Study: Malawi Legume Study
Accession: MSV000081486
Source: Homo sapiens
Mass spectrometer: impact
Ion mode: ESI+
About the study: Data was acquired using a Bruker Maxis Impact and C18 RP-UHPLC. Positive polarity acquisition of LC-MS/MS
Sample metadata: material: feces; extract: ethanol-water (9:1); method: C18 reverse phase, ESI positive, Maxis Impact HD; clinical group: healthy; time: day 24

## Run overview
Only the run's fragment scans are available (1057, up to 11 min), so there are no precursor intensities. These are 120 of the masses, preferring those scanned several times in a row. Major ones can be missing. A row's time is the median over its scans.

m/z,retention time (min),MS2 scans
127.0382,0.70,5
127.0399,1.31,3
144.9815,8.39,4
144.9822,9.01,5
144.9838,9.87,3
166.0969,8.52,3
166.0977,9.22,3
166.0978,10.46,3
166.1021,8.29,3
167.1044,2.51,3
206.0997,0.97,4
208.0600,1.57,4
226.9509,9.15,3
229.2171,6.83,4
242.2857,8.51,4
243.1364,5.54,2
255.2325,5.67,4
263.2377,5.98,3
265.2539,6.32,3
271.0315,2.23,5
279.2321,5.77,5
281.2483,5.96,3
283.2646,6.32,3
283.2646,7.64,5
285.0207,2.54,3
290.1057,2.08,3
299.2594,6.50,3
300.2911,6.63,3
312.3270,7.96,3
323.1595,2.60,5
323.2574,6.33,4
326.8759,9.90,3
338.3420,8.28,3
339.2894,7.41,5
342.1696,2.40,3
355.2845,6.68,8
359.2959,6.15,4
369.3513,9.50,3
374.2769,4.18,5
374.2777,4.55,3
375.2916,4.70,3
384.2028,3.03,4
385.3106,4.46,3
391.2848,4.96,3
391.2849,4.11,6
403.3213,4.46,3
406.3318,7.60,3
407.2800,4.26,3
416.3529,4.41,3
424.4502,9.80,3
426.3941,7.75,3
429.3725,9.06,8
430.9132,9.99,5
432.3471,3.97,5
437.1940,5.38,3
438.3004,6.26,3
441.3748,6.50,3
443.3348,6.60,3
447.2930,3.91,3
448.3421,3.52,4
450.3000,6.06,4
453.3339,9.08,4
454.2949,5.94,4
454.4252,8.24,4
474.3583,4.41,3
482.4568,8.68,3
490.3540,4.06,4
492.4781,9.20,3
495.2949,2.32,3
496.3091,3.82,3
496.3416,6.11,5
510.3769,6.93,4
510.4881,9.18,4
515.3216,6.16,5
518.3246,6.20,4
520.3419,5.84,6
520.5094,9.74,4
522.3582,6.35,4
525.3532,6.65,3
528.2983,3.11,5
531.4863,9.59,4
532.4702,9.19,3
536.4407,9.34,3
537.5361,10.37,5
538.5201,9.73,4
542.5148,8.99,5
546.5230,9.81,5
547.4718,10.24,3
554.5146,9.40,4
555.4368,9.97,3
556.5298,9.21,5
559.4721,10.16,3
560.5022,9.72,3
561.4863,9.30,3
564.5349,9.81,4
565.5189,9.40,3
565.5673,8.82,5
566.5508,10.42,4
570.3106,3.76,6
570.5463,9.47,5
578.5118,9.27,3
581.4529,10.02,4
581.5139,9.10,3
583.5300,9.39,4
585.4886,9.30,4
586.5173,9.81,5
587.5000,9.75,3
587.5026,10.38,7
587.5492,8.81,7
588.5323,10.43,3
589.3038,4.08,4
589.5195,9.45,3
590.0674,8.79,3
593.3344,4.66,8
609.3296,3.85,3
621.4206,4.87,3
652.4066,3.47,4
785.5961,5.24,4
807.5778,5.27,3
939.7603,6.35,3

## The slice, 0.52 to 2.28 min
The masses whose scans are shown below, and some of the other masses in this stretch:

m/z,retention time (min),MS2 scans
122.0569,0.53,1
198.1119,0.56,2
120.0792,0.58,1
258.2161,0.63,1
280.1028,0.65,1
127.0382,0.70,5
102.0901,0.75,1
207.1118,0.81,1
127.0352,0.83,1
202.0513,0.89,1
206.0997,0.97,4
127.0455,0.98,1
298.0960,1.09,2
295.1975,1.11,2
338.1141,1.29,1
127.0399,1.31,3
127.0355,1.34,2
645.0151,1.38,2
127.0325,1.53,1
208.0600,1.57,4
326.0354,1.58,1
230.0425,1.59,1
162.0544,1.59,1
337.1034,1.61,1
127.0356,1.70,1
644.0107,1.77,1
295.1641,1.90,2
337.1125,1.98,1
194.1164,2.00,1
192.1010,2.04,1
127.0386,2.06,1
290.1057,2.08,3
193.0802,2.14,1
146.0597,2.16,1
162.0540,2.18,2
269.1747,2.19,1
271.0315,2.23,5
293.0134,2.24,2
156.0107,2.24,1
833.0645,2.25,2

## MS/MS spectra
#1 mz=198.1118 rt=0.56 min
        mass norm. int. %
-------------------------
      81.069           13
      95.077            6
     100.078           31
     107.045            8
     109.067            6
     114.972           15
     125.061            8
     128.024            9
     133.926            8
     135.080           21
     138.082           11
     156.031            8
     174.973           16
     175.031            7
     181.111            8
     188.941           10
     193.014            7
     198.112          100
Best ion formula, uncertain: C10H16NO3+. A better scan would help confirm this.

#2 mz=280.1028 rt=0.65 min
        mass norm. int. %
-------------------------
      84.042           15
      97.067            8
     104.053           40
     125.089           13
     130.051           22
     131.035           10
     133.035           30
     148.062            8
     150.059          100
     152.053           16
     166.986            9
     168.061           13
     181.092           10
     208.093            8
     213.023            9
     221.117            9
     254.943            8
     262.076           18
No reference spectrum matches. Candidate ion formulas, none certain: C14H18NO3S+ 0.08.

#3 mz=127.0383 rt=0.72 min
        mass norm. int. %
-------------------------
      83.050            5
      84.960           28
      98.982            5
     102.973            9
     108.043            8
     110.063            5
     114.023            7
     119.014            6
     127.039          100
Best ion formula, uncertain: C6H7O3+. A better scan would help confirm this.

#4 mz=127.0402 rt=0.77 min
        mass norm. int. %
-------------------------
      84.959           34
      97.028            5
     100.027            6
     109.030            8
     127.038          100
Best ion formula, uncertain: C6H7O3+. A better scan would help confirm this.

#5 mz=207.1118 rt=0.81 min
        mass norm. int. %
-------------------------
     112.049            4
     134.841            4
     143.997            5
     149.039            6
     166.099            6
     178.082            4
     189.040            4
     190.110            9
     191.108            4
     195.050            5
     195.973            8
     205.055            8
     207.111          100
Best ion formula, uncertain: C9H16N2NaO2+. This ion alone may not settle the call.

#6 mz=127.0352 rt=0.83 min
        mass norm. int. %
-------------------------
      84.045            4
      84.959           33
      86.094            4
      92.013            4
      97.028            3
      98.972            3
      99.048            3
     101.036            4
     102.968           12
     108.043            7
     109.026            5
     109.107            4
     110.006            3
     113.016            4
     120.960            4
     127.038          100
Likely inorganic or metal-containing ion. A better scan would help confirm this.

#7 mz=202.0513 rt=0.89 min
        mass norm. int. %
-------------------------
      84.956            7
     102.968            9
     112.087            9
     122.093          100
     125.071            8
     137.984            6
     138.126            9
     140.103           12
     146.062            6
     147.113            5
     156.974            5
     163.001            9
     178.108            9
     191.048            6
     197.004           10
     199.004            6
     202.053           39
[M+Na]+ of C6H13NO3S; a weak lead is Cyclamate, O=S(=O)(O)NC1CCCCC1 or something close to it.
Peak formulas, by exact mass:
m/z 202.053 C6H13NNaO3S+ (precursor)
m/z 122.093 C6H13NNa+ loss of SO3
Structure candidates for C6H13NO3S [M+Na]+, most likely first:
Cyclamate, O=S(=O)(O)NC1CCCCC1 (34%)
other (66%)

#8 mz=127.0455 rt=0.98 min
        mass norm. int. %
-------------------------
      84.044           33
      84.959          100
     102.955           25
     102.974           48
Likely inorganic or metal-containing ion. A better scan would help confirm this.

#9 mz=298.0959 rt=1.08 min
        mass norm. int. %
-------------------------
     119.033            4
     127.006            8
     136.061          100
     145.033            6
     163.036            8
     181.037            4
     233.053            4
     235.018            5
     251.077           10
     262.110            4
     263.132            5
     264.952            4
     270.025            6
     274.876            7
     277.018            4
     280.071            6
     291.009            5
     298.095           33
Ion C11H16N5O3S+, likely [M+H]+ of C11H15N5O3S; structure open. A better scan would help confirm this.
Peak formulas, by exact mass:
m/z 298.095 C11H16N5O3S+ (precursor)
m/z 145.033 C6H9O2S+ loss of C5H7N5O
m/z 136.061 C5H6N5+ loss of C6H10O3S

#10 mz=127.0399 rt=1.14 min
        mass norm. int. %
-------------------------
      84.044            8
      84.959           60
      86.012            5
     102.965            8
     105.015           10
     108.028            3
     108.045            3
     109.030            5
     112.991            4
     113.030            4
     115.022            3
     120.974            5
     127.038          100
Likely inorganic or metal-containing ion.

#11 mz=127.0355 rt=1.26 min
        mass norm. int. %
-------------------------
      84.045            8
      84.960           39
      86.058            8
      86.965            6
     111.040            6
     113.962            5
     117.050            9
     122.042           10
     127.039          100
Likely inorganic or metal-containing ion. A better scan would help confirm this.

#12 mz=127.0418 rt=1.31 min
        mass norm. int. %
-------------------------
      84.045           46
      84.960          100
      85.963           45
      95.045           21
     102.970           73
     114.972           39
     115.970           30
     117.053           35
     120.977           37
Likely inorganic or metal-containing ion. A better scan would help confirm this.

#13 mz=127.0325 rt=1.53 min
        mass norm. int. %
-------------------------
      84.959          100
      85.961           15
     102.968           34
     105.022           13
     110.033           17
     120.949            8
Likely inorganic or metal-containing ion. A better scan would help confirm this.

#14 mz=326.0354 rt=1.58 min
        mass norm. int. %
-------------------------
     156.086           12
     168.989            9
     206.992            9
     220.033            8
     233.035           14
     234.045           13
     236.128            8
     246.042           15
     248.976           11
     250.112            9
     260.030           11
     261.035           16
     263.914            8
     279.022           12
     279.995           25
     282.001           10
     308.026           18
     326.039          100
Tentatively Urothion, CSc1c(C(O)CO)sc2nc3nc(N)[nH]c(=O)c3nc12 (C11H11N5O3S2, [M+H]+). A better scan would help confirm this.
Peak formulas, by exact mass:
m/z 326.039 C11H12N5O3S2+ (precursor)
m/z 308.026 C11H10N5O2S2+ loss of H2O
m/z 282.001 C10H8N3O3S2+ loss of CH4N2
m/z 279.995 C9H6N5O2S2+ loss of C2H6O
m/z 260.030 C7H10N5O2S2+ loss of C4H2O
m/z 234.045 C9H8N5OS+ loss of C2H4O2S
m/z 168.989 C6H5N2S2+ loss of C5H7N3O3
Structure candidates for C11H11N5O3S2 [M+H]+, most likely first:
Urothion, CSc1c(C(O)CO)sc2nc3nc(N)[nH]c(=O)c3nc12 (60%)
other (40%)

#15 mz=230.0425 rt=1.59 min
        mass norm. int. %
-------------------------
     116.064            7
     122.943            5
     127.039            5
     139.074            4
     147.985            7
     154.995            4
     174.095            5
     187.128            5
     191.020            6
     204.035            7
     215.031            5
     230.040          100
Best ion formula, uncertain: C10H9NNaO4+. This ion alone may not settle the call.

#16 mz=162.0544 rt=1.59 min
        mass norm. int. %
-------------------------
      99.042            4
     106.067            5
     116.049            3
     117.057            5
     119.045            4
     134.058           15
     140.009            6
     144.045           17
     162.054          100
Composition C9H8NO2+; not identified further. A better scan would help confirm this.

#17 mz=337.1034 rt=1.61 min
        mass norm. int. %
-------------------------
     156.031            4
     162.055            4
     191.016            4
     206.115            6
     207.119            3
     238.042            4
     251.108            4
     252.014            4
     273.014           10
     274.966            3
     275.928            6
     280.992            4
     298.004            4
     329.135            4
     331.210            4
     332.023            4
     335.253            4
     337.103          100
Best ion formula, uncertain: C19H17N2O2S+. A better scan would help confirm this.

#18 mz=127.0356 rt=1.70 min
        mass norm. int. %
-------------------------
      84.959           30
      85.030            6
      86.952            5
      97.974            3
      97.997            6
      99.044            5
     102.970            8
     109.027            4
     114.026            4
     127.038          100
Likely inorganic or metal-containing ion. A better scan would help confirm this.

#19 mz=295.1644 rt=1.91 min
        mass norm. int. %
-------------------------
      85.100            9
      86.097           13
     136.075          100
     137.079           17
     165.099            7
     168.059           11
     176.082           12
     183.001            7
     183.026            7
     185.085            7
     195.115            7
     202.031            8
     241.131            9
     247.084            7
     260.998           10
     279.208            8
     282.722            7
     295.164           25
Best ion formula, uncertain: C15H23N2O4+. Likely class: Carboxylic acids and derivatives.
Peak formulas, by exact mass:
m/z 295.164 C15H23N2O4+ (precursor)
m/z 195.115 C10H15N2O2+ loss of C5H8O2
m/z 136.075 C8H10NO+ loss of C7H13NO3
m/z 86.097 C5H12N+
m/z 85.100 C6H13+

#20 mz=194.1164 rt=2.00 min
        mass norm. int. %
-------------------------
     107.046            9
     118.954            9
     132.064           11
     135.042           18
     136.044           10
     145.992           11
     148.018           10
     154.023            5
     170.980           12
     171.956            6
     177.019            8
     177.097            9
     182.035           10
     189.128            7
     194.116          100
Best ion formula, uncertain: C11H16NO2+. A better scan would help confirm this.

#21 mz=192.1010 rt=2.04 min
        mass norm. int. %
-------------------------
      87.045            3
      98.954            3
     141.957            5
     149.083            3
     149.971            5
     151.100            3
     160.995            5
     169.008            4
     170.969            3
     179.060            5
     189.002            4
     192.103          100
Composition C11H14NO2+; not identified further. A better scan would help confirm this.

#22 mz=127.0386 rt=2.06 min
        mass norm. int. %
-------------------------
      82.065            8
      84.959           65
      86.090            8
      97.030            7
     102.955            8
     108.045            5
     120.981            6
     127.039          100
Composition C6H7O3+; not identified further. A better scan would help confirm this.

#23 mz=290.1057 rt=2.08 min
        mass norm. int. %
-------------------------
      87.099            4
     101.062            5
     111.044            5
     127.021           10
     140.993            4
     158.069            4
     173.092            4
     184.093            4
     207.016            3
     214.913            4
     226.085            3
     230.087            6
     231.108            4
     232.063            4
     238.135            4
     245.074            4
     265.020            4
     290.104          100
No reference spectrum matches. No formula scored well.

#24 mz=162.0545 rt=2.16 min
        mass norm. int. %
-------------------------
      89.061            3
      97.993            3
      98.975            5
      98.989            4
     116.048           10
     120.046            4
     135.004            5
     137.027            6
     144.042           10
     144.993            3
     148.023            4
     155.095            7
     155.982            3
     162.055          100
Best ion formula, uncertain: C9H8NO2+. A better scan would help confirm this.

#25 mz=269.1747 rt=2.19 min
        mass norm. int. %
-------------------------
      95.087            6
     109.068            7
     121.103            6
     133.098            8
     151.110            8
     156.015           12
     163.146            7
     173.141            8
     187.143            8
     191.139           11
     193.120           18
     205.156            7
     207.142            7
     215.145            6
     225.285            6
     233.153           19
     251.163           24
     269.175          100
Ion C15H25O4+, likely [M+H]+ of C15H24O4; structure open.

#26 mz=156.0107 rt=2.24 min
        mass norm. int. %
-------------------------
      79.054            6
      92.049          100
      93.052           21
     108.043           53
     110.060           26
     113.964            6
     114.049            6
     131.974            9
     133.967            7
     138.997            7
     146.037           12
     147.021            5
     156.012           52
[M+H-H2O]+ of C6H7NO3S, probably Sulfanilic acid, Nc1ccc(S(=O)(=O)O)cc1. A better scan would help confirm this.
Peak formulas, by exact mass:
m/z 156.012 C6H6NO2S+ (precursor)
m/z 113.964 C3NO2S+ loss of C3H6
m/z 108.043 C6H6NO+ loss of OS
m/z 92.049 C6H6N+ (*c1ccc(N)cc1)
Structure candidates for C6H7NO3S [M+H-H2O]+, most likely first:
Sulfanilic acid, Nc1ccc(S(=O)(=O)O)cc1 (72%)
Aniline-2-sulfonic acid, Nc1ccccc1S(=O)(=O)O (3%)
other (25%)

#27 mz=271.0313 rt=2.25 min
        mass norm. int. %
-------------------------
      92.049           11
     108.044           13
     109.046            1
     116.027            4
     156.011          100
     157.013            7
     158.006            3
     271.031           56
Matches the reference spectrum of sulfamethizole. Formula C9H10N4O2S2, ion [M+H]+, structure s1c(C)nnc1NS(=O)(=O)c1ccc(N)cc1. Compound class: Benzene and substituted derivatives.
Peak formulas, by exact mass:
m/z 271.031 C9H11N4O2S2+ (precursor)
m/z 156.011 C6H6NO2S+ (*S(=O)(=O)c1ccc(N)cc1)
m/z 116.027 C3H6N3S+ loss of C6H5NO2S
m/z 108.044 C6H6NO+ loss of C3H5N3OS2
m/z 92.049 C6H6N+ (*c1ccc(N)cc1)

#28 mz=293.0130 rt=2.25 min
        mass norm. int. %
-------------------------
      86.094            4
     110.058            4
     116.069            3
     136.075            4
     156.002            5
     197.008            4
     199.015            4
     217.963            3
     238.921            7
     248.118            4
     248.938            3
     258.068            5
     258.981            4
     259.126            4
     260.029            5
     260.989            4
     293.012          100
Elutes with scan 27, and together they fit one molecule, C9H10N4O2S2, as [M+H]+ there and [M+Na]+ here. That would make the ion C9H10N4NaO2S2+.

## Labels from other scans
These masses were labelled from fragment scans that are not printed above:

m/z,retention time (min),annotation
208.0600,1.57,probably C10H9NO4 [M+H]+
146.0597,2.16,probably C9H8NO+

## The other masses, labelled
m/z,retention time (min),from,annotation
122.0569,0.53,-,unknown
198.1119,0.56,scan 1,tentatively C10H16NO3+
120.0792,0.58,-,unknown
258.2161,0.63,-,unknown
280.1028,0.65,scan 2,unknown
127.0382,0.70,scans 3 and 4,tentatively C6H7O3+
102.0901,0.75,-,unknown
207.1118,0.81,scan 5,tentatively C9H16N2NaO2+
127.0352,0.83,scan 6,probably an inorganic or metal-containing ion
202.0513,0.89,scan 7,"tentatively Cyclamate or an isomer, C6H13NO3S [M+Na]+"
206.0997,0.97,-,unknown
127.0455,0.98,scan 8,probably an inorganic or metal-containing ion
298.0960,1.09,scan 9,probably C11H15N5O3S [M+H]+
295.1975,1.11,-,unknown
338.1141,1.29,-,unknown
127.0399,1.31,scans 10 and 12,probably an inorganic or metal-containing ion
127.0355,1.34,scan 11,probably an inorganic or metal-containing ion
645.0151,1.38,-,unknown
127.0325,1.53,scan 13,probably an inorganic or metal-containing ion
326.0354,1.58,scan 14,"tentatively Urothion, C11H11N5O3S2 [M+H]+"
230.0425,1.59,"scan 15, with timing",probably [M+Na]+ of the molecule that gives 208.0600 (C10H9NO4)
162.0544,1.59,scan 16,probably C9H8NO2+
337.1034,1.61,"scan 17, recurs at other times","tentatively C19H17N2O2S+ (perhaps background, or a peak's tail)"
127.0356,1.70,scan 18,probably an inorganic or metal-containing ion
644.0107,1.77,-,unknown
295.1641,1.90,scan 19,tentatively C15H23N2O4+
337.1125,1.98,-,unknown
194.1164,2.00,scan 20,tentatively C11H16NO2+
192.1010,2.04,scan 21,probably C11H14NO2+
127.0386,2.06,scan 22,probably C6H7O3+
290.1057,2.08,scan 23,unknown
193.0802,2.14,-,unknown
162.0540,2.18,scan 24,tentatively C9H8NO2+
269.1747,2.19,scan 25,probably C15H24O4 [M+H]+
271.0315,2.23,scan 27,"putatively sulfamethizole, C9H10N4O2S2 [M+H]+, often an added standard"
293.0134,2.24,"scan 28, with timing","probably [M+Na]+ of the molecule that gives 271.0315 (putatively sulfamethizole), often an added standard"
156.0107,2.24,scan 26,"likely Sulfanilic acid, C6H7NO3S [M+H-H2O]+, usually a lab contaminant"
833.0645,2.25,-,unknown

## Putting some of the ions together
- At 1.57 min, 2 masses probably come from one molecule, C10H9NO4: 208.0600 [M+H]+ and 230.0425 [M+Na]+.
- At 2.23 min, 2 masses probably come from one molecule, putatively sulfamethizole (C9H10N4O2S2), often an added standard: 271.0315 [M+H]+ and 293.0134 [M+Na]+.